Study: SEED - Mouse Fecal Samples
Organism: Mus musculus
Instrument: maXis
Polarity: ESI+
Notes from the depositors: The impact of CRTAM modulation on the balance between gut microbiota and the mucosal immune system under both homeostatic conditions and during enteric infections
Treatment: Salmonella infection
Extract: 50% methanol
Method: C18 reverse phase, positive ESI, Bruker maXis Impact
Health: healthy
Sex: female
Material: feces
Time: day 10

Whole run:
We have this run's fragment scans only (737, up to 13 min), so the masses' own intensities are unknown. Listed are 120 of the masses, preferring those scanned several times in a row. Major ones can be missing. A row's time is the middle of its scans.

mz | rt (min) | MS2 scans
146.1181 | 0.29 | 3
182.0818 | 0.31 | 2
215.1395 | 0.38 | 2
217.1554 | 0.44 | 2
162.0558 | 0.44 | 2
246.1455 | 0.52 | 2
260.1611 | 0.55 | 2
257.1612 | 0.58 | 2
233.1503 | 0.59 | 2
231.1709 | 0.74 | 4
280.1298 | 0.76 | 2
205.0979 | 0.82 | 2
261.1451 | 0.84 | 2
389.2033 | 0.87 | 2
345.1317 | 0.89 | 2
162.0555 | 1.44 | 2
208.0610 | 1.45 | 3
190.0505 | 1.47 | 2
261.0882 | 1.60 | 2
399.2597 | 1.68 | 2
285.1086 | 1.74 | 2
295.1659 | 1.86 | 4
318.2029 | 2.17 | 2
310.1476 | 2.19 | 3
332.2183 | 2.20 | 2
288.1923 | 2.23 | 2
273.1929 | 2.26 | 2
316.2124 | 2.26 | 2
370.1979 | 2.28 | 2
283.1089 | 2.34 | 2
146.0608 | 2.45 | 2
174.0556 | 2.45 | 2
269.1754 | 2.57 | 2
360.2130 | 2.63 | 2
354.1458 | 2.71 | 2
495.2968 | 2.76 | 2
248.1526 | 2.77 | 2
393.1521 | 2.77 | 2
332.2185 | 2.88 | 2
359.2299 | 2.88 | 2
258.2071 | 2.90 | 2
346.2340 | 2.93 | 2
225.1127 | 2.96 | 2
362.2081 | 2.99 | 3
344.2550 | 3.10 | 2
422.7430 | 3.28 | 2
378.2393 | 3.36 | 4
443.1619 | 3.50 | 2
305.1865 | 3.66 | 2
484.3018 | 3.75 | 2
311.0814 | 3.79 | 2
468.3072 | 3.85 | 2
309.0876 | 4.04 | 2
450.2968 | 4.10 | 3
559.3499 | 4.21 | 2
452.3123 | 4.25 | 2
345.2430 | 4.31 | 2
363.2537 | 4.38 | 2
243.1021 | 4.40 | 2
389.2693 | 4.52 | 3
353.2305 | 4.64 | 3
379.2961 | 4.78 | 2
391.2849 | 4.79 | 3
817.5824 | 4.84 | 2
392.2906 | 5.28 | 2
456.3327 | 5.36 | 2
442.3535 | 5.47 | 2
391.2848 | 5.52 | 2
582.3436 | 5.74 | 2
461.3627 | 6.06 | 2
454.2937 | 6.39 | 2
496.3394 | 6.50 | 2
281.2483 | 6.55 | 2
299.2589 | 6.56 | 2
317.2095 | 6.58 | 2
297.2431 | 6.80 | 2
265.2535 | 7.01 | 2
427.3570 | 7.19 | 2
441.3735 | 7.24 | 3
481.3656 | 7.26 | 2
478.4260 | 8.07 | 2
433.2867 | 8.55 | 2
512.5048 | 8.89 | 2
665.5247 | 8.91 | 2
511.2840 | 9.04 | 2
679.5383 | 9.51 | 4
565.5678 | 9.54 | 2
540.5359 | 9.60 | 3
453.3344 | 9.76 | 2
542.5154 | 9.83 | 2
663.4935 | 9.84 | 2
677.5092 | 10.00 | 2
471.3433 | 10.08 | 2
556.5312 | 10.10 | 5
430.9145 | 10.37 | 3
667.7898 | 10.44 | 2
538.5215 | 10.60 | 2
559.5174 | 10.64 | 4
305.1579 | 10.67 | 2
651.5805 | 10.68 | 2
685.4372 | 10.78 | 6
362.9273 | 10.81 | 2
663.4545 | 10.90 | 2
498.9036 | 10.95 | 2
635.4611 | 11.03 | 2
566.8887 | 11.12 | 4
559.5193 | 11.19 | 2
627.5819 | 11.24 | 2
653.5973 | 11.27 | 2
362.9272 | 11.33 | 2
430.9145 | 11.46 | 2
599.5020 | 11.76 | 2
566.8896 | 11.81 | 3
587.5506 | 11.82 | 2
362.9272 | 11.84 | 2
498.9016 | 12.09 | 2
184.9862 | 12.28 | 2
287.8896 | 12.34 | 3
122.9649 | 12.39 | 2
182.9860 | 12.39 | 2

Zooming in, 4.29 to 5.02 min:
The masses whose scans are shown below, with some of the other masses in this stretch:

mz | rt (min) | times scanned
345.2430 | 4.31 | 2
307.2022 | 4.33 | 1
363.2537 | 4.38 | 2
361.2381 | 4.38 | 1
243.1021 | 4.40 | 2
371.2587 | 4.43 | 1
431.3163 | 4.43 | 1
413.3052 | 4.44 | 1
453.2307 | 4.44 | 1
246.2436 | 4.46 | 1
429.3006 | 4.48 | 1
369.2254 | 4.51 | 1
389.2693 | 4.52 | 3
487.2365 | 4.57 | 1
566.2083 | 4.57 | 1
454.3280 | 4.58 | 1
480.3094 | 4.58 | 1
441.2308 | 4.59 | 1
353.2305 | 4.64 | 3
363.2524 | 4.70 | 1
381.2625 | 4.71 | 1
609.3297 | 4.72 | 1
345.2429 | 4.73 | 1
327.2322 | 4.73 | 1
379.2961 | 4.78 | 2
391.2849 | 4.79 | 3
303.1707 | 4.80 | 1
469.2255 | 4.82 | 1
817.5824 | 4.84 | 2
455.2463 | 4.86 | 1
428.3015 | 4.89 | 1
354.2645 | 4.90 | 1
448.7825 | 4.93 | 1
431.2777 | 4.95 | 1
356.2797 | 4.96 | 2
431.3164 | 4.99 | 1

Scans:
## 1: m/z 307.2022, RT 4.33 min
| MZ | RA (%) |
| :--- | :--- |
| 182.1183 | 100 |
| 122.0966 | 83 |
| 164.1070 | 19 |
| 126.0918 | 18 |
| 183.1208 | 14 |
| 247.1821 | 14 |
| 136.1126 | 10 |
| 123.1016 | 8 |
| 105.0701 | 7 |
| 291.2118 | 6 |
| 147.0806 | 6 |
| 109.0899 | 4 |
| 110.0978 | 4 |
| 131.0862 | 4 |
Ion formula probably C17H27N2O3+. Confidence 0.51.
Fragment ions: 247.1821 = C15H23N2O+ loss of C2H4O2; 182.1183 = C10H16NO2+ loss of C7H11NO; 164.1070 = C10H14NO+ loss of C7H13NO2; 147.0806 = C10H11O+ loss of C7H16N2O2; 136.1126 = C9H14N+ loss of C8H13NO3; 131.0862 = C10H11+ loss of C7H16N2O3; 126.0918 = C7H12NO+ loss of C10H15NO2; 122.0966 = C8H12N+ loss of C9H15NO3; 110.0978 = C7H12N+ loss of C10H15NO3; 105.0701 = C8H9+

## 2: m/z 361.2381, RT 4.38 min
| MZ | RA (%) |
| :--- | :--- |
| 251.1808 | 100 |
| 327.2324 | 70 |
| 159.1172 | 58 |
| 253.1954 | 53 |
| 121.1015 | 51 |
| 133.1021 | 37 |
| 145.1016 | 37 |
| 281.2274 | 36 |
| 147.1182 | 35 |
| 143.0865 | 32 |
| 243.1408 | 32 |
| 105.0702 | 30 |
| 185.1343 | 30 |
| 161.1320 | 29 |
Ion formula C22H33O4+; adduct and structure open. Confidence 1.00.
Fragment ions: 281.2274 = C21H29+ loss of CH4O4; 253.1954 = C19H25+ loss of C3H8O4; 251.1808 = C19H23+; 185.1343 = C14H17+ loss of C8H16O4; 159.1172 = C12H15+; 147.1182 = C11H15+; 145.1016 = C11H13+; 143.0865 = C11H11+; 133.1021 = C10H13+; 121.1015 = C9H13+; 105.0702 = C8H9+

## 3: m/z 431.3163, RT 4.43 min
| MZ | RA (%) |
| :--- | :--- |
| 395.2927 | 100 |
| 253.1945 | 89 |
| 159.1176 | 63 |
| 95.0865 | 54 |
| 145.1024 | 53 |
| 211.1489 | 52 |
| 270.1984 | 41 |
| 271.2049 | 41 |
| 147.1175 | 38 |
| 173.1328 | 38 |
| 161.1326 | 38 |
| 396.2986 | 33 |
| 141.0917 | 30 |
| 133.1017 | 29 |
Ion formula C27H43O4+; adduct and structure open. Confidence 1.00. Likely class: Steroids and steroid derivatives.
Fragment ions: 270.1984 = C19H26O+•; 211.1489 = C16H19+; 173.1328 = C13H17+; 161.1326 = C12H17+; 159.1176 = C12H15+; 147.1175 = C11H15+; 145.1024 = C11H13+; 141.0917 = C8H13O2+; 133.1017 = C10H13+; 95.0865 = C7H11+

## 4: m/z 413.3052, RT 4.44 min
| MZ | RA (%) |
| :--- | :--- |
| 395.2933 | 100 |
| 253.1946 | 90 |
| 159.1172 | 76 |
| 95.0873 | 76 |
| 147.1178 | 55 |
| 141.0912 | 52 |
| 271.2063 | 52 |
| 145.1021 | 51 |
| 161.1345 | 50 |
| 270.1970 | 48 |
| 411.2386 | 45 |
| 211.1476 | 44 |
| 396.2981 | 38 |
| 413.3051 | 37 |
Ion formula C27H41O3+; adduct and structure open. Confidence 0.98. Likely class: Steroids and steroid derivatives. This scan alone may not settle the call.
Fragment ions: 413.3051 = C27H41O3+ precursor; 271.2063 = C19H27O+ loss of C8H14O2; 159.1172 = C12H15+; 147.1178 = C11H15+; 145.1021 = C11H13+; 141.0912 = C8H13O2+

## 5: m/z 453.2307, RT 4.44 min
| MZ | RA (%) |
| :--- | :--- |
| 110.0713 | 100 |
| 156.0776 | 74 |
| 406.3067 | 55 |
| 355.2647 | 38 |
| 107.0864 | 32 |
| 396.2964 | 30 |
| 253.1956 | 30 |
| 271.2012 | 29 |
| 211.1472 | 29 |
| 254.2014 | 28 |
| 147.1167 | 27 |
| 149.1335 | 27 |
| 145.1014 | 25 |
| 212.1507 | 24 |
Ion formula probably C24H37O6S+. Another ion of the same compound would help confirm this.

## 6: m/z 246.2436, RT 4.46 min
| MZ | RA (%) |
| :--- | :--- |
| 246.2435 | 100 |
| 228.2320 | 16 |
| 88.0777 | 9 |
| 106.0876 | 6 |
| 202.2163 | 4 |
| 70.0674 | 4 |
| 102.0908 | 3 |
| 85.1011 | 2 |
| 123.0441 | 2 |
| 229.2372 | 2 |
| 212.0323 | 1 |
Ion C14H32NO2+, likely [M+H]+ of C14H31NO2; structure open. This scan alone may not settle the call. Confidence 0.74.
Fragment ions: 246.2435 = C14H32NO2+ precursor; 228.2320 = C14H30NO+ loss of H2O; 106.0876 = C4H12NO2+ loss of C10H20; 85.1011 = C6H13+ loss of C8H19NO2
Candidates, with the chance of each: 0.09 3-(undecylamino)propane-1,2-diol, CCCCCCCCCCCNCC(O)CO as [M+H]+; 0.08 Myristic acid, CCCCCCCCCCCCCC(=O)O as [M+NH4]+; 0.05 CCCCCCCCCCOCC(O)CNC as [M+H]+ (in silico); 0.78 other

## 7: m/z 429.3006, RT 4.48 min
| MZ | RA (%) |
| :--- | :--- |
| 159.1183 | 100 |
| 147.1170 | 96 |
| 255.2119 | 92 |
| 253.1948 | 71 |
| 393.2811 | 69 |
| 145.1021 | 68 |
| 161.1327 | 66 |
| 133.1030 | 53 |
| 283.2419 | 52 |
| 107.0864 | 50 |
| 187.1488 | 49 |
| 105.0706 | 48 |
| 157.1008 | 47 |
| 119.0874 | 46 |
Ion formula C27H41O4+; adduct and structure open. Confidence 1.00.
Fragment ions: 393.2811 = C27H37O2+ loss of 2 H2O; 283.2419 = C21H31+ loss of C6H10O4; 255.2119 = C19H27+ loss of C8H14O4; 253.1948 = C19H25+ loss of C8H16O4; 187.1488 = C14H19+; 161.1327 = C12H17+; 159.1183 = C12H15+; 147.1170 = C11H15+; 145.1021 = C11H13+; 107.0864 = C8H11+; 105.0706 = C8H9+

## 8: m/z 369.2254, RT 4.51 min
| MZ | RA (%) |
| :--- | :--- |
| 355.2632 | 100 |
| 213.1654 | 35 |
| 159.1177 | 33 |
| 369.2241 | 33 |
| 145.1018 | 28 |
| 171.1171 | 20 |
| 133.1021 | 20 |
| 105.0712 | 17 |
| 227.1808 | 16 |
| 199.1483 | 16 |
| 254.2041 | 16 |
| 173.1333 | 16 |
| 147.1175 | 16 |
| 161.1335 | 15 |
Ion formula C18H34NaO6+; adduct and structure open. Another ion of the same compound would help confirm this. Confidence 0.92.
Fragment ions: 369.2241 = C18H34NaO6+ precursor; 227.1808 = C17H23+; 213.1654 = C16H21+; 199.1483 = C15H19+; 173.1333 = C13H17+; 171.1171 = C13H15+; 161.1335 = C12H17+; 159.1177 = C12H15+; 147.1175 = C11H15+; 145.1018 = C11H13+; 133.1021 = C10H13+; 105.0712 = C8H9+

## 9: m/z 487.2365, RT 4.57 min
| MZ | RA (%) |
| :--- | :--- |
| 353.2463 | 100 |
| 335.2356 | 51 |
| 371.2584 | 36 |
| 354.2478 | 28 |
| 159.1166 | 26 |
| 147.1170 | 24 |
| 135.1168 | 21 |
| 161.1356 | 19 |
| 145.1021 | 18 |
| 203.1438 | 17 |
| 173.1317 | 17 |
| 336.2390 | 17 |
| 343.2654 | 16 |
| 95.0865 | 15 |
Ion formula probably C24H39O8S+. This scan alone may not settle the call.

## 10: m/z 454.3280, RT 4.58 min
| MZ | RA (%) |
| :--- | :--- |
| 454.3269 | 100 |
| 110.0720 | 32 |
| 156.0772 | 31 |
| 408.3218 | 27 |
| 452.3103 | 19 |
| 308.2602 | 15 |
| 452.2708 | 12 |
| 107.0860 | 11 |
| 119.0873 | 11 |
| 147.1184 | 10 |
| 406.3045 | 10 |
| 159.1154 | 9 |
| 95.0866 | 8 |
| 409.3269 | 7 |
Ranked ion formulas (unconfirmed): C24H44N3O5+, score 0.61. The first would be C24H43N3O5 as [M+H]+. Assuming C24H44N3O5+: assigned product ions: 408.3218 C23H42N3O3+, 308.2602 C19H34NO2+, 156.0772 C6H10N3O2+, 147.1184 C11H15+, 110.0720 C5H8N3+, 107.0860 C8H11+, 95.0866 C7H11+. Losses from the precursor: CH2O2 to 408.3218.

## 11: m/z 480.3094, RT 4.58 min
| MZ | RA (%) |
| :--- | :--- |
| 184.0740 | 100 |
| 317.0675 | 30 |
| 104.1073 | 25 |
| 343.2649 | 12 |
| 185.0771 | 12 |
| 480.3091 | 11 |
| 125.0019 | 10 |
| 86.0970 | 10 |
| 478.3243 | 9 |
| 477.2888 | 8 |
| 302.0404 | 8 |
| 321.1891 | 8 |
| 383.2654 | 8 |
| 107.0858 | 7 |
Fragments are those of a lysophosphatidylcholine. Mass fits LPC 15:1, C23H46NO7P, as [M+H]+.
Fragment ions: 480.3091 = C23H47NO7P+ precursor; 184.0740 = C5H15NO4P+; 107.0858 = C8H11+; 104.1073 = C5H14NO+; 86.0970 = C5H12N+

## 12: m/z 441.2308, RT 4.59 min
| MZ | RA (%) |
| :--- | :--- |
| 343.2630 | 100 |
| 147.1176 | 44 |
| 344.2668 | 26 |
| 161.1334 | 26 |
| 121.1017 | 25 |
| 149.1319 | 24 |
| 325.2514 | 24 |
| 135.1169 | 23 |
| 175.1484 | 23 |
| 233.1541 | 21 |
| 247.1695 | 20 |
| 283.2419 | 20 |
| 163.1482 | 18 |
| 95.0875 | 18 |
Ion formula C23H37O6S+; adduct and structure open. Confidence 0.96. Likely class: Steroids and steroid derivatives.
Fragment ions: 343.2630 = C23H35O2+ loss of H2O4S; 283.2419 = C21H31+ loss of C2H6O6S; 247.1695 = C16H23O2+ loss of C7H14O4S; 233.1541 = C15H21O2+; 175.1484 = C13H19+; 163.1482 = C12H19+; 161.1334 = C12H17+; 147.1176 = C11H15+; 135.1169 = C10H15+; 121.1017 = C9H13+
Candidates for C23H38O7S [M+H-H2O]+, with the chance of each: 0.07 CC(CC(=O)O)C1CCC2C3C(O)CC4CC(OS(=O)(=O)O)CCC4(C)C3CCC12C (in silico); 0.06 CC(CC(=O)O)C1CCC2C3CCC4CC(OS(=O)(=O)O)CCC4(C)C3CC(O)C12C (in silico); 0.87 other

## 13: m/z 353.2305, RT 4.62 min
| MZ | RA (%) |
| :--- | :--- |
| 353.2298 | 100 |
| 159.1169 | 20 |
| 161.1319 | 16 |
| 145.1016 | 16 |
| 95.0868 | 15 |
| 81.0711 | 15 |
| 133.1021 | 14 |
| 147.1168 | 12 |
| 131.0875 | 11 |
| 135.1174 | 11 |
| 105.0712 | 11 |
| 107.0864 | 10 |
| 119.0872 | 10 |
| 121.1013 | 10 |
Ion formula probably C18H34NaO5+. This scan alone may not settle the call. Confidence 0.74.
Fragment ions: 353.2298 = C18H34NaO5+ precursor; 159.1169 = C12H15+; 147.1168 = C11H15+; 145.1016 = C11H13+; 135.1174 = C10H15+; 133.1021 = C10H13+; 121.1013 = C9H13+; 107.0864 = C8H11+; 105.0712 = C8H9+; 95.0868 = C7H11+; 81.0711 = C6H9+

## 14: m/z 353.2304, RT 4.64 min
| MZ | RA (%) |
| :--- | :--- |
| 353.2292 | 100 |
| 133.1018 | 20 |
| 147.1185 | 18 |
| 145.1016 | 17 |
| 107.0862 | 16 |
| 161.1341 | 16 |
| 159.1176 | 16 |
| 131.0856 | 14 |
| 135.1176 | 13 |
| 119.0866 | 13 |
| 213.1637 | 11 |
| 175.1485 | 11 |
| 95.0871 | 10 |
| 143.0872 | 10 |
Ion formula probably C18H34NaO5+. This scan alone may not settle the call. Confidence 0.73.
Fragment ions: 353.2292 = C18H34NaO5+ precursor; 213.1637 = C16H21+; 175.1485 = C13H19+; 161.1341 = C12H17+; 159.1176 = C12H15+; 147.1185 = C11H15+; 145.1016 = C11H13+; 143.0872 = C11H11+; 135.1176 = C10H15+; 133.1018 = C10H13+; 131.0856 = C10H11+; 119.0866 = C9H11+; 107.0862 = C8H11+

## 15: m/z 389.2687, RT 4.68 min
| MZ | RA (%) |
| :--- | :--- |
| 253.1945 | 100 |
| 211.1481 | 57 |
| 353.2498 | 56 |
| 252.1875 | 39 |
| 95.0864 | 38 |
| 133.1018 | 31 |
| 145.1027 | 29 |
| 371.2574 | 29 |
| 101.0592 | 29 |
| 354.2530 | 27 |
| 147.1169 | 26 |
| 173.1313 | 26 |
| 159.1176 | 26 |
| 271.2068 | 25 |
Ion C24H37O4+, likely [M+H-2H2O]+ of C24H40O6; structure open. Confidence 0.80.
Fragment ions: 353.2498 = C24H33O2+ loss of 2 H2O; 271.2068 = C19H27O+ loss of C5H10O3; 252.1875 = C19H24+•; 211.1481 = C16H19+ loss of C8H18O4; 159.1176 = C12H15+; 147.1169 = C11H15+; 145.1027 = C11H13+; 133.1018 = C10H13+; 95.0864 = C7H11+
Candidates for C24H40O6 [M+H-2H2O]+, with the chance of each: 0.19 CC(CCC(=O)O)C1C(O)CC2C3C(O)C(O)C4CC(O)CCC4(C)C3CCC21C (in silico); 0.81 other

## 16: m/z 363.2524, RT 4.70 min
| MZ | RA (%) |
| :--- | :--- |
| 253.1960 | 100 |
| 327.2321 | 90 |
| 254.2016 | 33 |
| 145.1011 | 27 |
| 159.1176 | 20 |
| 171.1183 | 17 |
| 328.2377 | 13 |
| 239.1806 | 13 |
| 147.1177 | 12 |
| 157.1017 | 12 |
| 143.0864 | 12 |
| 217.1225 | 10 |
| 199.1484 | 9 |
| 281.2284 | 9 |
Ion formula C22H35O4+; adduct and structure open. Confidence 1.00. Likely class: Steroids and steroid derivatives.
Fragment ions: 327.2321 = C22H31O2+ loss of 2 H2O; 281.2284 = C21H29+; 253.1960 = C19H25+; 217.1225 = C14H17O2+ loss of C8H18O2; 199.1484 = C15H19+ loss of C7H16O4; 171.1183 = C13H15+ loss of C9H20O4; 159.1176 = C12H15+; 157.1017 = C12H13+; 147.1177 = C11H15+; 145.1011 = C11H13+; 143.0864 = C11H11+

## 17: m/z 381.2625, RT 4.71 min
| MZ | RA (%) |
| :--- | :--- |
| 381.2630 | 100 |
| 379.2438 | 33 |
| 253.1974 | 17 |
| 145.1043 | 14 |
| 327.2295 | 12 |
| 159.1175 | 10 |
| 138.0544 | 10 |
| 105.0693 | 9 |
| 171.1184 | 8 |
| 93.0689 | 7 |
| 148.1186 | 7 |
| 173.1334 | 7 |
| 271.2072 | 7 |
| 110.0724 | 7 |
Low-mass fragments fit 173.1334 C13H17+, 171.1184 C13H15+, 159.1175 C12H15+.

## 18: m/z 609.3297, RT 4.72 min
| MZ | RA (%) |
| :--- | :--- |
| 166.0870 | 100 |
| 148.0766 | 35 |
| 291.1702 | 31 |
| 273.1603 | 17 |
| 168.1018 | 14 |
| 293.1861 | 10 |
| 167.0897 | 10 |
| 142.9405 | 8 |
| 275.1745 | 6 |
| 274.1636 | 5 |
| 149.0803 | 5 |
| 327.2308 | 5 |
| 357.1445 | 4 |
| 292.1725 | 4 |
Ion C33H45N4O7+, likely [M+H]+ of C33H44N4O7; structure open. Confidence 0.75.
Fragment ions: 357.1445 = C19H21N2O5+; 327.2308 = C17H31N2O4+; 293.1861 = C16H25N2O3+; 291.1702 = C16H23N2O3+; 273.1603 = C16H21N2O2+; 168.1018 = C9H14NO2+; 166.0870 = C9H12NO2+; 148.0766 = C9H10NO+
Candidates for C33H44N4O7 [M+H]+, with the chance of each: 0.06 CCC1=C(C)C(Cc2[nH]c(Cc3[nH]c(CC4NC(=O)C(C)=C4CCO)c(C)c3CCC(=O)O)c(CCC(=O)O)c2C)NC1=O; 0.05 CCC1C(=O)NC(Cc2[nH]c(Cc3[nH]c(C=C4NC(=O)C(C)C4CC)c(C)c3CCC(=O)O)c(CCC(=O)O)c2C)C1=CO; 0.04 CCC1=C(C)C(O)(Cc2[nH]c(Cc3[nH]c(C=C4NC(=O)C(C)C4CC)c(C)c3CCC(=O)O)c(CCC(=O)O)c2C)NC1=O; 0.85 other

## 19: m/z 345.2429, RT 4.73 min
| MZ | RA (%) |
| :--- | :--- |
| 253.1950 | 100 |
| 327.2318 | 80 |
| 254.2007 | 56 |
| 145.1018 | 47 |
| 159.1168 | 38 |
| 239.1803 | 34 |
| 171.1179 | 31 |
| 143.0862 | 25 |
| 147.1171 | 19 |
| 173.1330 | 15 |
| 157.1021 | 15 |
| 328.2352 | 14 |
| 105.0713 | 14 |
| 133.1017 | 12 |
Ion formula C22H33O3+; adduct and structure open. Confidence 1.00.
Fragment ions: 327.2318 = C22H31O2+ loss of H2O; 253.1950 = C19H25+ loss of C3H8O3; 239.1803 = C18H23+ loss of C4H10O3; 173.1330 = C13H17+ loss of C9H16O3; 171.1179 = C13H15+ loss of C9H18O3; 159.1168 = C12H15+ loss of C10H18O3; 157.1021 = C12H13+ loss of C10H20O3; 147.1171 = C11H15+ loss of C11H18O3; 145.1018 = C11H13+; 143.0862 = C11H11+; 133.1017 = C10H13+; 105.0713 = C8H9+
Candidates for C22H36O5 [M+H-2H2O]+, with the chance of each: 0.30 Bisnorcholic acid, CC(C(=O)O)C1CCC2C3C(O)CC4CC(O)CCC4(C)C3CC(O)C12C; 0.17 Dinoravicholic acid, CC(C(=O)O)C1C(O)CC2C3C(O)CC4CC(O)CCC4(C)C3CCC21C; 0.53 other

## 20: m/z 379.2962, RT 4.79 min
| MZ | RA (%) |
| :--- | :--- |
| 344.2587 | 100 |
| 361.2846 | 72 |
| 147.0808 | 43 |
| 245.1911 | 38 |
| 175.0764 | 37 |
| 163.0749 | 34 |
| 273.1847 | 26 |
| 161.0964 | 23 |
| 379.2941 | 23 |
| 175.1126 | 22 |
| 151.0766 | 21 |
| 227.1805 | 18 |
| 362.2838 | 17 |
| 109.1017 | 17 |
Ion C22H39N2O3+, likely [M+H]+ of C22H38N2O3; structure open. Confidence 0.88.
Fragment ions: 379.2941 = C22H39N2O3+ precursor; 344.2587 = C22H34NO2+ loss of H2O + NH3; 245.1911 = C17H25O+ loss of C5H14N2O2; 175.1126 = C12H15O+; 175.0764 = C11H11O2+; 161.0964 = C11H13O+; 151.0766 = C9H11O2+; 147.0808 = C10H11O+; 109.1017 = C8H13+

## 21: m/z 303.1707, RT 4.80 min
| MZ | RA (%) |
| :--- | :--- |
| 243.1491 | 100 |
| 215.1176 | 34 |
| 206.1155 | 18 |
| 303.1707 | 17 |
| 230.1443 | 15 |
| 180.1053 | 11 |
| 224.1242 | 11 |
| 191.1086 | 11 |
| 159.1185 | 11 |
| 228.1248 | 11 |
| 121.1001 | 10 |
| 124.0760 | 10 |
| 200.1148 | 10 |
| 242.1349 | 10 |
Tentatively CCC1=C(C)C(=O)NC1=Cc1[nH]c(C)c(CCC(=O)O)c1C or a related isomer (C17H22N2O3, [M+H]+). This scan alone may not settle the call. Confidence 0.51.
Fragment ions: 303.1707 = C17H23N2O3+ precursor; 243.1491 = C15H19N2O+ loss of C2H4O2; 191.1086 = C12H15O2+ loss of C5H8N2O; 159.1185 = C12H15+ loss of C5H8N2O3; 124.0760 = C7H10NO+ loss of C10H13NO2
Candidates for C17H22N2O3 [M+H]+, with the chance of each: 0.18 CCC1=C(C)C(=O)NC1=Cc1[nH]c(C)c(CCC(=O)O)c1C; 0.04 CCC1=C(CC)C(=Cc2[nH]cc(CCC(=O)O)c2C)NC1=O; 0.03 CCC1=C(C)C(=O)NC1=Cc1cc(C)c(CCCC(=O)O)[nH]1; 0.75 other

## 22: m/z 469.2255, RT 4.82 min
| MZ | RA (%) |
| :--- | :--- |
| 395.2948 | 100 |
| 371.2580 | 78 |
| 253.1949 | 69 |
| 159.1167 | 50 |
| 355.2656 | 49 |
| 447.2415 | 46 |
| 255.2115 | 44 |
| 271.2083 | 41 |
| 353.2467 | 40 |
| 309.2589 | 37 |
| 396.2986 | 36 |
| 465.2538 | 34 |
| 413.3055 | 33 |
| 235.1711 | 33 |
Ion C24H37O7S+, likely [M+H]+ of C24H36O7S; structure open. This scan alone may not settle the call. Confidence 0.80.
Fragment ions: 371.2580 = C24H35O3+ loss of H2O4S; 309.2589 = C23H33+ loss of CH4O7S; 271.2083 = C19H27O+ loss of C5H10O6S; 255.2115 = C19H27+; 253.1949 = C19H25+; 235.1711 = C15H23O2+; 159.1167 = C12H15+

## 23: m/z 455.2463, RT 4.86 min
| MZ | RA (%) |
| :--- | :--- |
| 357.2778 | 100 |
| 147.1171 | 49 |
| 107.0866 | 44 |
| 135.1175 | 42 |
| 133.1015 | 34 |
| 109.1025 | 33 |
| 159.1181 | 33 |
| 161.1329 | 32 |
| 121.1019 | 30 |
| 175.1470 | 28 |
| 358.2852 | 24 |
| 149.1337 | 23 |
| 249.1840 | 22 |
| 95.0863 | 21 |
Ion formula C24H39O6S+; adduct and structure open. Confidence 0.99. Likely class: Steroids and steroid derivatives.
Fragment ions: 161.1329 = C12H17+; 159.1181 = C12H15+; 149.1337 = C11H17+; 147.1171 = C11H15+; 135.1175 = C10H15+; 133.1015 = C10H13+; 121.1019 = C9H13+; 109.1025 = C8H13+; 107.0866 = C8H11+; 95.0863 = C7H11+

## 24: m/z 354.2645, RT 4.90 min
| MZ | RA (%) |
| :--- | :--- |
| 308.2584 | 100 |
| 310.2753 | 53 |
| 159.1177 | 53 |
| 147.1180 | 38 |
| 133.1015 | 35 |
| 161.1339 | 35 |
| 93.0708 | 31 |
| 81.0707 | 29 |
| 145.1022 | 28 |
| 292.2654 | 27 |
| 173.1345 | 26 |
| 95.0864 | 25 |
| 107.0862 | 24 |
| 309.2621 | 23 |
Ion formula C20H36NO4+; adduct and structure open. Confidence 0.99.
Fragment ions: 310.2753 = C19H36NO2+ loss of CO2; 308.2584 = C19H34NO2+ loss of CH2O2; 292.2654 = C19H34NO+ loss of CH2O3; 161.1339 = C12H17+ loss of C8H19NO4; 159.1177 = C12H15+; 147.1180 = C11H15+; 145.1022 = C11H13+; 133.1015 = C10H13+; 107.0862 = C8H11+; 95.0864 = C7H11+; 93.0708 = C7H9+; 81.0707 = C6H9+

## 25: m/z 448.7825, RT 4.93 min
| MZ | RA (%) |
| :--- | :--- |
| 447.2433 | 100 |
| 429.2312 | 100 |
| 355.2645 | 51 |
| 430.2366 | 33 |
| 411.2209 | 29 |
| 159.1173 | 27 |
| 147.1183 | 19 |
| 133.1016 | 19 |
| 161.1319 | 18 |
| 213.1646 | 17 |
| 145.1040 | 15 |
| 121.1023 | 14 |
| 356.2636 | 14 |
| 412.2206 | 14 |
Low-mass fragments fit 159.1173 C12H15+, 147.1183 C11H15+, 133.1016 C10H13+, 121.1023 C9H13+.

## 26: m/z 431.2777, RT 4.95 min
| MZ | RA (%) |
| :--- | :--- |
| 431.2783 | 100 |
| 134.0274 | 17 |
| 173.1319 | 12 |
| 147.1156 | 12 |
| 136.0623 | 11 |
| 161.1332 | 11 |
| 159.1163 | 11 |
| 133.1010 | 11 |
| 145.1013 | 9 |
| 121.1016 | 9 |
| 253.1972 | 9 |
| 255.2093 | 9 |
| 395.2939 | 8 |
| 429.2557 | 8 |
Ion formula C24H40NaO5+; adduct and structure open. Confidence 0.93.
Fragment ions: 431.2783 = C24H40NaO5+ precursor; 161.1332 = C12H17+; 145.1013 = C11H13+; 133.1010 = C10H13+; 121.1016 = C9H13+

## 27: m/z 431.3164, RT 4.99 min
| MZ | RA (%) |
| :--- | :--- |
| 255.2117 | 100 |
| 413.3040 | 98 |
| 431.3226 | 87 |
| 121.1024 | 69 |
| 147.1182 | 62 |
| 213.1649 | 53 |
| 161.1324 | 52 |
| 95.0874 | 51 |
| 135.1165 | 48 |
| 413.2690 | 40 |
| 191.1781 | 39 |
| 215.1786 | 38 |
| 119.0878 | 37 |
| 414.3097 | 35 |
Ion formula C27H43O4+; adduct and structure open.

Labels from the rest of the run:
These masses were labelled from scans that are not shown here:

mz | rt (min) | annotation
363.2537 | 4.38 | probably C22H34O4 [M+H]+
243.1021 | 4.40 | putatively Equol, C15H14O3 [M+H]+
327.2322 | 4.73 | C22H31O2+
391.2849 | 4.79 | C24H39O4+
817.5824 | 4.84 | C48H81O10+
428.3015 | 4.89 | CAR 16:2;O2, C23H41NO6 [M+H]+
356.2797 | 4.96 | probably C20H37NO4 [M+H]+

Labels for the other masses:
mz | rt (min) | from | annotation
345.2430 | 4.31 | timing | probably [M+H-H2O]+ of the molecule that gives 363.2537 (C22H34O4)
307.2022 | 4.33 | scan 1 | tentatively C17H27N2O3+
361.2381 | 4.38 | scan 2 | C22H33O4+
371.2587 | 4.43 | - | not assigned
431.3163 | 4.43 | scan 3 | C27H43O4+
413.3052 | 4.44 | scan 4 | probably C27H41O3+
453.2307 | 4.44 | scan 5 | tentatively C24H37O6S+
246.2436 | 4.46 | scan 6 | probably C14H31NO2 [M+H]+
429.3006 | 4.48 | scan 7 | C27H41O4+
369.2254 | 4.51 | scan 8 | probably C18H34NaO6+
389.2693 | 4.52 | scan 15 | probably C24H40O6 [M+H-2H2O]+
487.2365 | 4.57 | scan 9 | tentatively C24H39O8S+
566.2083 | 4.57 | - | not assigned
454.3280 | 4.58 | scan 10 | not assigned
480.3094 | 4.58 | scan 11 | LPC 15:1, C23H46NO7P [M+H]+
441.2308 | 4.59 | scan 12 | C23H37O6S+
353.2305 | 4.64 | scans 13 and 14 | tentatively C18H34NaO5+
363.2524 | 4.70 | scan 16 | C22H35O4+
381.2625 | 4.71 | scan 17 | not assigned
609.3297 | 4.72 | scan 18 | probably C33H44N4O7 [M+H]+
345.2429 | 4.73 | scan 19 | C22H33O3+
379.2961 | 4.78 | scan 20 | probably C22H38N2O3 [M+H]+
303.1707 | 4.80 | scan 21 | tentatively CCC1=C(C)C(=O)NC1=Cc1[nH]c(C)c(CCC(=O)O)c1C or an isomer, C17H22N2O3 [M+H]+
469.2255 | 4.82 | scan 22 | probably C24H36O7S [M+H]+
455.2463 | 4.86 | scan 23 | C24H39O6S+
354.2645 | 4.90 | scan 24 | C20H36NO4+
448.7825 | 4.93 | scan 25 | not assigned
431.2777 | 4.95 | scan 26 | C24H40NaO5+
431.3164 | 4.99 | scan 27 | probably C27H43O4+

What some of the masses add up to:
- At 4.38 min, 2 masses probably come from one molecule, C22H34O4: 363.2537 [M+H]+ and 345.2430 [M+H-H2O]+.